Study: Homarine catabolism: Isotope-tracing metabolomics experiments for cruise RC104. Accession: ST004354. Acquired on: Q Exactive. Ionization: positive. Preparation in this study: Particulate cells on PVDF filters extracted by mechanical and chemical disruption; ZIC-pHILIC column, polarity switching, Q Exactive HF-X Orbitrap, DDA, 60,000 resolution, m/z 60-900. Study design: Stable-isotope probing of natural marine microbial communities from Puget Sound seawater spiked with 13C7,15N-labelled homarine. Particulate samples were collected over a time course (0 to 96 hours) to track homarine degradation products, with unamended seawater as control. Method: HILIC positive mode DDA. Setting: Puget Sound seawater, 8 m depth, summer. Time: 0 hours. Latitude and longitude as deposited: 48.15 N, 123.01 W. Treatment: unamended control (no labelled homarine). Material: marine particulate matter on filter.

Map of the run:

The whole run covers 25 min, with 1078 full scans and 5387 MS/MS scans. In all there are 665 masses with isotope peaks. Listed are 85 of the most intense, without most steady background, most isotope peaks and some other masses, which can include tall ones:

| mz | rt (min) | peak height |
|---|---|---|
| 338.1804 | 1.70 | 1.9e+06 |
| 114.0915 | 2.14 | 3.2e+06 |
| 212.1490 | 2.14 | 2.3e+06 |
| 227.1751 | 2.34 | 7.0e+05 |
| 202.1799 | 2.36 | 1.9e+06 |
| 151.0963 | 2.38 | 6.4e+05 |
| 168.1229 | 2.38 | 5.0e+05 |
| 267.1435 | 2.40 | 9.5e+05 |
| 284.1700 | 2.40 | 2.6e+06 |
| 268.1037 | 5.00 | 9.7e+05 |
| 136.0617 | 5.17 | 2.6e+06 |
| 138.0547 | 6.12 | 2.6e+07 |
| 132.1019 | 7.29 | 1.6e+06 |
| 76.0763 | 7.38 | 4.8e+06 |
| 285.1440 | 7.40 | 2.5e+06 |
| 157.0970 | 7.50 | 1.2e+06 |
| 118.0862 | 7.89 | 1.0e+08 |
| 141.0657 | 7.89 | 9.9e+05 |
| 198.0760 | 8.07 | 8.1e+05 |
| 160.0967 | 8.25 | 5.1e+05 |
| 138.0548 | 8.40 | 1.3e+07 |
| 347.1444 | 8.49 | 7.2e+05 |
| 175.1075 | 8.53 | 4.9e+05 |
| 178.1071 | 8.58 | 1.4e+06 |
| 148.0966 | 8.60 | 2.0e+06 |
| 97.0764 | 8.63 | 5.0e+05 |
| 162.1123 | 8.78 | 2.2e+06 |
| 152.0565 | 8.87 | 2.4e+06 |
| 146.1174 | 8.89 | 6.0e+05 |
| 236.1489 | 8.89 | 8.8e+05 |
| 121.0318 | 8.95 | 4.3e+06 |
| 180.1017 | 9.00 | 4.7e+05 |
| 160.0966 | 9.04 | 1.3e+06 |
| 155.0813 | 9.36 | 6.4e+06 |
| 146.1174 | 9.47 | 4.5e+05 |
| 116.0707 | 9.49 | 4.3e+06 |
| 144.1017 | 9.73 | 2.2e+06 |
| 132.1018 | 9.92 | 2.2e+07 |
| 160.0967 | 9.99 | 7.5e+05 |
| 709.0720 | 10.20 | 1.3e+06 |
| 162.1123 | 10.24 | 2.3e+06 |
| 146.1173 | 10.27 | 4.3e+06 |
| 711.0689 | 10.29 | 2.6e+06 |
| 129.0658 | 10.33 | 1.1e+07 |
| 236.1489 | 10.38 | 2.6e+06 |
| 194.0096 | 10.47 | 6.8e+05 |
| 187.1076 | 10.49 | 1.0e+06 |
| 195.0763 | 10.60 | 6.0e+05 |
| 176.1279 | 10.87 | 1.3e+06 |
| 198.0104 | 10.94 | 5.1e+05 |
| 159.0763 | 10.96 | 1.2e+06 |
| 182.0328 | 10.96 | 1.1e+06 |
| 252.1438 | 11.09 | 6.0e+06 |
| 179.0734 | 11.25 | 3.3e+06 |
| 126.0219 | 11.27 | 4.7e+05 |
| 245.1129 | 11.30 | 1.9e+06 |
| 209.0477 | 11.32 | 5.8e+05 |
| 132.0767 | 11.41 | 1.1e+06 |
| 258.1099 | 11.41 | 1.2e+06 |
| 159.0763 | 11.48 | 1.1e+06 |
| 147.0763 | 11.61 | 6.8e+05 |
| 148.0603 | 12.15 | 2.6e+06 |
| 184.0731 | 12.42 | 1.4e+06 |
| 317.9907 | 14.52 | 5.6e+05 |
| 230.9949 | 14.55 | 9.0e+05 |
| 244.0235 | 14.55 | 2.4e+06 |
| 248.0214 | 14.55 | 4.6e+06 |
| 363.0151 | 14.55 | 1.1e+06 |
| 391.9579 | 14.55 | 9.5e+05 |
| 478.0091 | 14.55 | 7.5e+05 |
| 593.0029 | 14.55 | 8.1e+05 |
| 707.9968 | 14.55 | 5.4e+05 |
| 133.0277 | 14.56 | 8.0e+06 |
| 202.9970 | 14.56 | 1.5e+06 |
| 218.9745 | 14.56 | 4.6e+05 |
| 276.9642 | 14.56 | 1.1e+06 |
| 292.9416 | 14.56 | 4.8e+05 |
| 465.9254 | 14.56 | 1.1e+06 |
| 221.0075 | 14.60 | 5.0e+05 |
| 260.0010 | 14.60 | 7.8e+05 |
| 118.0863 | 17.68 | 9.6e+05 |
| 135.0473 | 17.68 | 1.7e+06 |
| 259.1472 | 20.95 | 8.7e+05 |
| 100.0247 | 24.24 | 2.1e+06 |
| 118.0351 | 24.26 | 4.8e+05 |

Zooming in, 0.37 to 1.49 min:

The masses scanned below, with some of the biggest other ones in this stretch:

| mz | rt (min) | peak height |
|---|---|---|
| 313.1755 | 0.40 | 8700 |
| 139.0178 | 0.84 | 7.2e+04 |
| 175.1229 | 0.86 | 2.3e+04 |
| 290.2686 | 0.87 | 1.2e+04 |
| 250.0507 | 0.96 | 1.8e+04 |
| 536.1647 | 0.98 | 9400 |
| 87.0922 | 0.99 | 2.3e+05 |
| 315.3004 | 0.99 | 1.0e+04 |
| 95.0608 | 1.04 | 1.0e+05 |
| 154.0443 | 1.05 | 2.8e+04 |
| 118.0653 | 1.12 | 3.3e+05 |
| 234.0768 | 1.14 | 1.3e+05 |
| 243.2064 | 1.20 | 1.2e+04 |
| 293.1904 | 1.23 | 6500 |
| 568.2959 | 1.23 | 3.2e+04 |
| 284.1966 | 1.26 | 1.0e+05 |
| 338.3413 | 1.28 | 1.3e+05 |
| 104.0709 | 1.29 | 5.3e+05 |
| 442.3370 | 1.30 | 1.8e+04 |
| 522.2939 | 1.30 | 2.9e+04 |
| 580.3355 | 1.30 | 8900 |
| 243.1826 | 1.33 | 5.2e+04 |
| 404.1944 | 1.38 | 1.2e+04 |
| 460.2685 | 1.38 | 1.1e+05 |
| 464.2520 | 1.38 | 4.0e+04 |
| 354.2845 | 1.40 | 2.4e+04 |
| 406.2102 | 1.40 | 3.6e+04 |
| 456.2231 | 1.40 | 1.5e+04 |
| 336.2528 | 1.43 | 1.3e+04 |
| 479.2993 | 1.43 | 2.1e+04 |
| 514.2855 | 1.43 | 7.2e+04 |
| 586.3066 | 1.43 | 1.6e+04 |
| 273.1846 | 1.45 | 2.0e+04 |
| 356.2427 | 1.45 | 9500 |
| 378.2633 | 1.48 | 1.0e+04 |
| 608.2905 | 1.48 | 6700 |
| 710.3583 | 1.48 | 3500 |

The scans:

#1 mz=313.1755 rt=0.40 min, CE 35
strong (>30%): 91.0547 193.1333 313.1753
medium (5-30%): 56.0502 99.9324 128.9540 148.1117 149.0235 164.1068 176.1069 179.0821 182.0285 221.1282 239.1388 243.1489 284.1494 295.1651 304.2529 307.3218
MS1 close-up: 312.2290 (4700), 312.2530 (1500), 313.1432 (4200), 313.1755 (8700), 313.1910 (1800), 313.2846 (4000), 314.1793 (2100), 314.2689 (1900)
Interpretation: Tentative composition C15H25N2O5+. Confidence 0.51. The spectrum may be mixed.
Peak formulas, by exact mass:
  56.0502 = C3H6N+
  91.0547 = C7H7+
  148.1117 = C10H14N+
  149.0235 = C8H5O3+
  164.1068 = C10H14NO+
  176.1069 = C11H14NO+
  179.0821 = C9H11N2O2+
  193.1333 = C11H17N2O+
  221.1282 = C12H17N2O2+ loss of C3H8O3
  239.1388 = C12H19N2O3+ loss of C3H6O2
  284.1494 = C14H22NO5+ loss of CH3N
  295.1651 = C15H23N2O4+ loss of H2O
  313.1753 = C15H25N2O5+ (precursor)

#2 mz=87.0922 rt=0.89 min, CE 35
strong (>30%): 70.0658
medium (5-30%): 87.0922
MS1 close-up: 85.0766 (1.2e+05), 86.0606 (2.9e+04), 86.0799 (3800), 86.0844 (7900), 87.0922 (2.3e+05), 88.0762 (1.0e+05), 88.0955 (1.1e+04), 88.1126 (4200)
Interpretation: Ion C4H11N2+, likely [M+H]+ of C4H10N2; structure open. Confidence 0.85.
Peak formulas, by exact mass:
  70.0658 = C4H8N+ loss of NH3
  87.0922 = C4H11N2+ (precursor)
Structure candidates for C4H10N2 [M+H]+, most likely first:
  0.11 2-methylprop-1-ene-1,1-diamine, CC(C)=C(N)N
  0.04 1-imino-2-methylpropan-2-amine, CC(C)(N)C=N
  0.04 but-3-ene-1,1-diamine, C=CCC(N)N
  0.04 2-(methylideneamino)propan-2-amine, C=NC(C)(C)N
  0.03 pyrrolidin-3-amine, NC1CCNC1
  0.74 none of these

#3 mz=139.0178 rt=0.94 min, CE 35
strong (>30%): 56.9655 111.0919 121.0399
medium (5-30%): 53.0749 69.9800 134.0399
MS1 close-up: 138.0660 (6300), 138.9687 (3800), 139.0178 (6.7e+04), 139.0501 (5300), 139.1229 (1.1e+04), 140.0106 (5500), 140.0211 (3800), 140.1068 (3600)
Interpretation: Likely calcium adduct ion: CaC4H7N2O+. This scan alone may not settle the call. Confidence 0.90.

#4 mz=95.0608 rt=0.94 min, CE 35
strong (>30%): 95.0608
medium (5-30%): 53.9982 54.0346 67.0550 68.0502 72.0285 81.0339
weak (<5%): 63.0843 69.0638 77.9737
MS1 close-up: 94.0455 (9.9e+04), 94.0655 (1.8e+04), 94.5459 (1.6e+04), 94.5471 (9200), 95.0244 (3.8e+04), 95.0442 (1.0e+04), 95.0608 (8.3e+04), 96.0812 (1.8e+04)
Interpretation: Neutral losses: HCN to 68.0502.

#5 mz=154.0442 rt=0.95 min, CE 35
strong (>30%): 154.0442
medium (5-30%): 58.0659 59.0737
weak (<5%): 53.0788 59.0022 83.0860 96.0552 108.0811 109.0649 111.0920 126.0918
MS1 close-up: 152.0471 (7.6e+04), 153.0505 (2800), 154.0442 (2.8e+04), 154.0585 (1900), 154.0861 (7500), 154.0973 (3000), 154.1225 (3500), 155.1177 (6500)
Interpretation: By mass alone: 109.0649 C7H9O+.

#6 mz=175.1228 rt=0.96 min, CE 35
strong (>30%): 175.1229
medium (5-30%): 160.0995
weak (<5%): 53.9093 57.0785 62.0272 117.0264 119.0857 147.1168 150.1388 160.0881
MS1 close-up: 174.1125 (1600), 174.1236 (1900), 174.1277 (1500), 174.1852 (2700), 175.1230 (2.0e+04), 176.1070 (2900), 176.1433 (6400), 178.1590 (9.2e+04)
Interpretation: Ion C11H15N2+, likely [M+H]+ of C11H14N2; structure open.

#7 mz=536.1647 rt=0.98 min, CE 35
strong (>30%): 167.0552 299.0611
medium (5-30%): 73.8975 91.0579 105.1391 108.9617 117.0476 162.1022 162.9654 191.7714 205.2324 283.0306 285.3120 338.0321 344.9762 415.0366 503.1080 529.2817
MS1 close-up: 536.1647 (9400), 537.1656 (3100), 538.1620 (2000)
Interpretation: Likely siloxane background ion. Confidence 0.95.

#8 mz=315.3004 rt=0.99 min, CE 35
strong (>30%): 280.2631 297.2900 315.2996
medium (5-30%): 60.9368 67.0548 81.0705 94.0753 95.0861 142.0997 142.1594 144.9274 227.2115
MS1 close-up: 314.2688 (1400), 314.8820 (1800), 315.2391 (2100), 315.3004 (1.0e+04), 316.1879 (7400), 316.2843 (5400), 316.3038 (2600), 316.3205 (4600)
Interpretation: Neutral losses: H2O to 297.2900. By mass alone: 142.1594 C9H20N+, 95.0861 C7H11+, 81.0705 C6H9+, 67.0548 C5H7+.

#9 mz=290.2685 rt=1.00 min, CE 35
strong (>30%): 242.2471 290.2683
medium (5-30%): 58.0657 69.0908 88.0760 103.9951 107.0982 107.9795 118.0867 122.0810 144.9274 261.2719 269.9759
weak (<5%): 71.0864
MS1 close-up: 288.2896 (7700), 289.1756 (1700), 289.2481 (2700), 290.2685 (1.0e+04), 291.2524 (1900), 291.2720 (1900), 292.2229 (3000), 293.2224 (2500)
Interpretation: Tentative composition C16H36NO3+. This scan alone may not settle the call.

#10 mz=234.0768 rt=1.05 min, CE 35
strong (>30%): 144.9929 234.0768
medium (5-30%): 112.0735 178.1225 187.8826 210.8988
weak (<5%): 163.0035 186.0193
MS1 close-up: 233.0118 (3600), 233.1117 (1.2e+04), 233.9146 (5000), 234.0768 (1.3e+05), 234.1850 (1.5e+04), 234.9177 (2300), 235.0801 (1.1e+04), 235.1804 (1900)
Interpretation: Tentatively C[N+](C)(CCO)CCCS(=O)(=O)[O-] (C7H17NO4S, [M+Na]+). Confidence 0.54.
Peak formulas, by exact mass:
  112.0735 = C4H11NNaO+
  144.9929 = C3H6NaO3S+ loss of C4H11NO
  234.0768 = C7H17NNaO4S+ (precursor)
Structure candidates for C7H17NO4S [M+Na]+, most likely first:
  0.54 C[N+](C)(CCO)CCCS(=O)(=O)[O-]
  0.46 none of these

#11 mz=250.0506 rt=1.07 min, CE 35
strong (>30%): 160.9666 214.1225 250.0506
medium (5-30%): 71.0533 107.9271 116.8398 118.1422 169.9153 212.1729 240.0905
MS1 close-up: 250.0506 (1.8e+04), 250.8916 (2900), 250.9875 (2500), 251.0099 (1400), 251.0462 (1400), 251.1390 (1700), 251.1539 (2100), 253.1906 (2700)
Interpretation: Tentative composition C7H17KNO4S+. This ion alone may not settle the call.

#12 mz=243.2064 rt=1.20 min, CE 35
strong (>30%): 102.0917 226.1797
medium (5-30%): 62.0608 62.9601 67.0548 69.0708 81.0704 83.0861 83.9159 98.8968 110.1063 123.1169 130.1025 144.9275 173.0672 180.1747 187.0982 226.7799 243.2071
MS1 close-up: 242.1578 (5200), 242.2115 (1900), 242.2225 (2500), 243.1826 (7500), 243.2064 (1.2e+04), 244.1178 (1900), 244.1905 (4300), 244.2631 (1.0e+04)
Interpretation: Tentative composition C13H27N2O2+. Confidence 0.78.
Peak formulas, by exact mass:
  62.0608 = C2H8NO+
  67.0548 = C5H7+
  69.0708 = C5H9+
  81.0704 = C6H9+
  83.0861 = C6H11+
  102.0917 = C5H12NO+
  123.1169 = C9H15+
  180.1747 = C12H22N+ loss of CH5NO2
  243.2071 = C13H27N2O2+ (precursor)

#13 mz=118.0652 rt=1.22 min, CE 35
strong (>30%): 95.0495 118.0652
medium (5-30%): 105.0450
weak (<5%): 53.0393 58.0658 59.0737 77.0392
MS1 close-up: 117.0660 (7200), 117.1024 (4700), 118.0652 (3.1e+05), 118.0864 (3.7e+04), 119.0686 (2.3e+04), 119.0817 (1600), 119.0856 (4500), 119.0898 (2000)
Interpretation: Tentative composition C8H8N+.

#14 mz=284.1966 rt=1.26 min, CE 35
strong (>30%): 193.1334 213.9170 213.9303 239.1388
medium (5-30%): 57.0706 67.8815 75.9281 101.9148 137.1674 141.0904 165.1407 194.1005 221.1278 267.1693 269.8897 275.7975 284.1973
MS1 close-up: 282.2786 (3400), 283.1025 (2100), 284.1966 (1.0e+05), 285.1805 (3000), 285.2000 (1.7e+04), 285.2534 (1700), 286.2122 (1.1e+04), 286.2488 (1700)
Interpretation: Tentative composition C14H26N3O3+.

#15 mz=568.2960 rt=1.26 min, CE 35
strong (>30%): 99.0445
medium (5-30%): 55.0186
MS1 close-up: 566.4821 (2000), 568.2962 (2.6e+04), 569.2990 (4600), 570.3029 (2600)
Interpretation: Ion C25H46NO13+, likely [M+NH4]+ of C25H42O13; structure open. Confidence 0.86.
Peak formulas, by exact mass:
  55.0186 = C3H3O+
  99.0445 = C5H7O2+

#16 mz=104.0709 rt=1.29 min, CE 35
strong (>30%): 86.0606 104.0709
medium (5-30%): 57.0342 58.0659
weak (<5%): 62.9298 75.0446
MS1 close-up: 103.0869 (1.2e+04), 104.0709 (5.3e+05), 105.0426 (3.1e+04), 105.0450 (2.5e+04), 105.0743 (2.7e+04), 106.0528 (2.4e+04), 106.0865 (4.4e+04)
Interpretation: [M+H]+ of C4H9NO2, probably 3-aminoisobutanoic acid, CC(CN)C(=O)O. Confidence 0.80.
Peak formulas, by exact mass:
  57.0342 = C3H5O+ loss of CH5NO
  58.0659 = C3H8N+ loss of CH2O2
  75.0446 = C3H7O2+ loss of CH3N
  86.0606 = C4H8NO+ loss of H2O
  104.0709 = C4H10NO2+ (precursor)
Structure candidates for C4H9NO2 [M+H]+, most likely first:
  0.80 3-aminoisobutanoic acid, CC(CN)C(=O)O
  0.20 none of these

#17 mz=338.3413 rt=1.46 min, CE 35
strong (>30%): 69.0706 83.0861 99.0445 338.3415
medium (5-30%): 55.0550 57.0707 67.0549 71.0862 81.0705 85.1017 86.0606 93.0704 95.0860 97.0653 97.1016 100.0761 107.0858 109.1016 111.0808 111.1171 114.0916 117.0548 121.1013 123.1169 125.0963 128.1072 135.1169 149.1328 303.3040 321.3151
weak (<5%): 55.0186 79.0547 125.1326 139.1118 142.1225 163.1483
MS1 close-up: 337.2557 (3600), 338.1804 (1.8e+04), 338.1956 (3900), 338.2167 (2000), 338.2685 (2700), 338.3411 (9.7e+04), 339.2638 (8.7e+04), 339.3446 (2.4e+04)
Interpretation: The ion is C22H44NO+. Confidence 1.00.
Peak formulas, by exact mass:
  55.0186 = C3H3O+
  55.0550 = C4H7+
  57.0707 = C4H9+
  67.0549 = C5H7+
  69.0706 = C5H9+
  71.0862 = C5H11+
  79.0547 = C6H7+
  81.0705 = C6H9+
  83.0861 = C6H11+
  85.1017 = C6H13+
  86.0606 = C4H8NO+
  93.0704 = C7H9+
  95.0860 = C7H11+
  97.0653 = C6H9O+
  97.1016 = C7H13+
  100.0761 = C5H10NO+
  107.0858 = C8H11+
  109.1016 = C8H13+
  111.0808 = C7H11O+
  111.1171 = C8H15+
  114.0916 = C6H12NO+
  121.1013 = C9H13+
  123.1169 = C9H15+
  125.0963 = C8H13O+
  125.1326 = C9H17+
  128.1072 = C7H14NO+
  135.1169 = C10H15+
  139.1118 = C9H15O+
  142.1225 = C8H16NO+
  149.1328 = C11H17+
  163.1483 = C12H19+
  321.3151 = C22H41O+ loss of NH3
  338.3415 = C22H44NO+ (precursor)

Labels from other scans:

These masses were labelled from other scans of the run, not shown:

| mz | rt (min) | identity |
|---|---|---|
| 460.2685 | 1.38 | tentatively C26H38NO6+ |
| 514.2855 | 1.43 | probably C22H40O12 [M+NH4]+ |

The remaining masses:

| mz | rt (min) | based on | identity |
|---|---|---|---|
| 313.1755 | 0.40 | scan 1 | tentatively C15H25N2O5+ (the spectrum may be mixed) |
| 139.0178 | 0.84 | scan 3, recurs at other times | probably a calcium adduct ion (perhaps background, or a peak's tail) |
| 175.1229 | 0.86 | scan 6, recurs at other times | probably C11H14N2 [M+H]+ (perhaps background, or a peak's tail) |
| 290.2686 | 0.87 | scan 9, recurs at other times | tentatively C16H36NO3+ (perhaps background, or a peak's tail) |
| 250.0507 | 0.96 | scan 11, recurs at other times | tentatively C7H17KNO4S+ (perhaps background, or a peak's tail) |
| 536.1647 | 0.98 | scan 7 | probably a siloxane background ion |
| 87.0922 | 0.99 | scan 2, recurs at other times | probably C4H10N2 [M+H]+ (perhaps background, or a peak's tail) |
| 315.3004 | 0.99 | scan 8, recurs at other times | not assigned (perhaps background, or a peak's tail) |
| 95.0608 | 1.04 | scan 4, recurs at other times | not assigned (perhaps background, or a peak's tail) |
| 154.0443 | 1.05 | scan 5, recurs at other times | not assigned (perhaps background, or a peak's tail) |
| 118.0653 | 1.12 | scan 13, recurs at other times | tentatively C8H8N+ (perhaps background, or a peak's tail) |
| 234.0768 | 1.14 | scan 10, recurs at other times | tentatively C[N+](C)(CCO)CCCS(=O)(=O)[O-], C7H17NO4S [M+Na]+, usually a lab contaminant (perhaps background, or a peak's tail) |
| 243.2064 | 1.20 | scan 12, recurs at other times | tentatively C13H27N2O2+ (perhaps background, or a peak's tail) |
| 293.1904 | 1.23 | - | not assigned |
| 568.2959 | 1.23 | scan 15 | probably C25H42O13 [M+NH4]+, in a PEG-type series, so probably a contaminant |
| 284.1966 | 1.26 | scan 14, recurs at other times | tentatively C14H26N3O3+ (perhaps background, or a peak's tail) |
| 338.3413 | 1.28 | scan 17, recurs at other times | C22H44NO+ (perhaps background, or a peak's tail) |
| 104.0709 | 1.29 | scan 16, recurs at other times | likely 3-aminoisobutanoic acid, C4H9NO2 [M+H]+ (perhaps background, or a peak's tail) |
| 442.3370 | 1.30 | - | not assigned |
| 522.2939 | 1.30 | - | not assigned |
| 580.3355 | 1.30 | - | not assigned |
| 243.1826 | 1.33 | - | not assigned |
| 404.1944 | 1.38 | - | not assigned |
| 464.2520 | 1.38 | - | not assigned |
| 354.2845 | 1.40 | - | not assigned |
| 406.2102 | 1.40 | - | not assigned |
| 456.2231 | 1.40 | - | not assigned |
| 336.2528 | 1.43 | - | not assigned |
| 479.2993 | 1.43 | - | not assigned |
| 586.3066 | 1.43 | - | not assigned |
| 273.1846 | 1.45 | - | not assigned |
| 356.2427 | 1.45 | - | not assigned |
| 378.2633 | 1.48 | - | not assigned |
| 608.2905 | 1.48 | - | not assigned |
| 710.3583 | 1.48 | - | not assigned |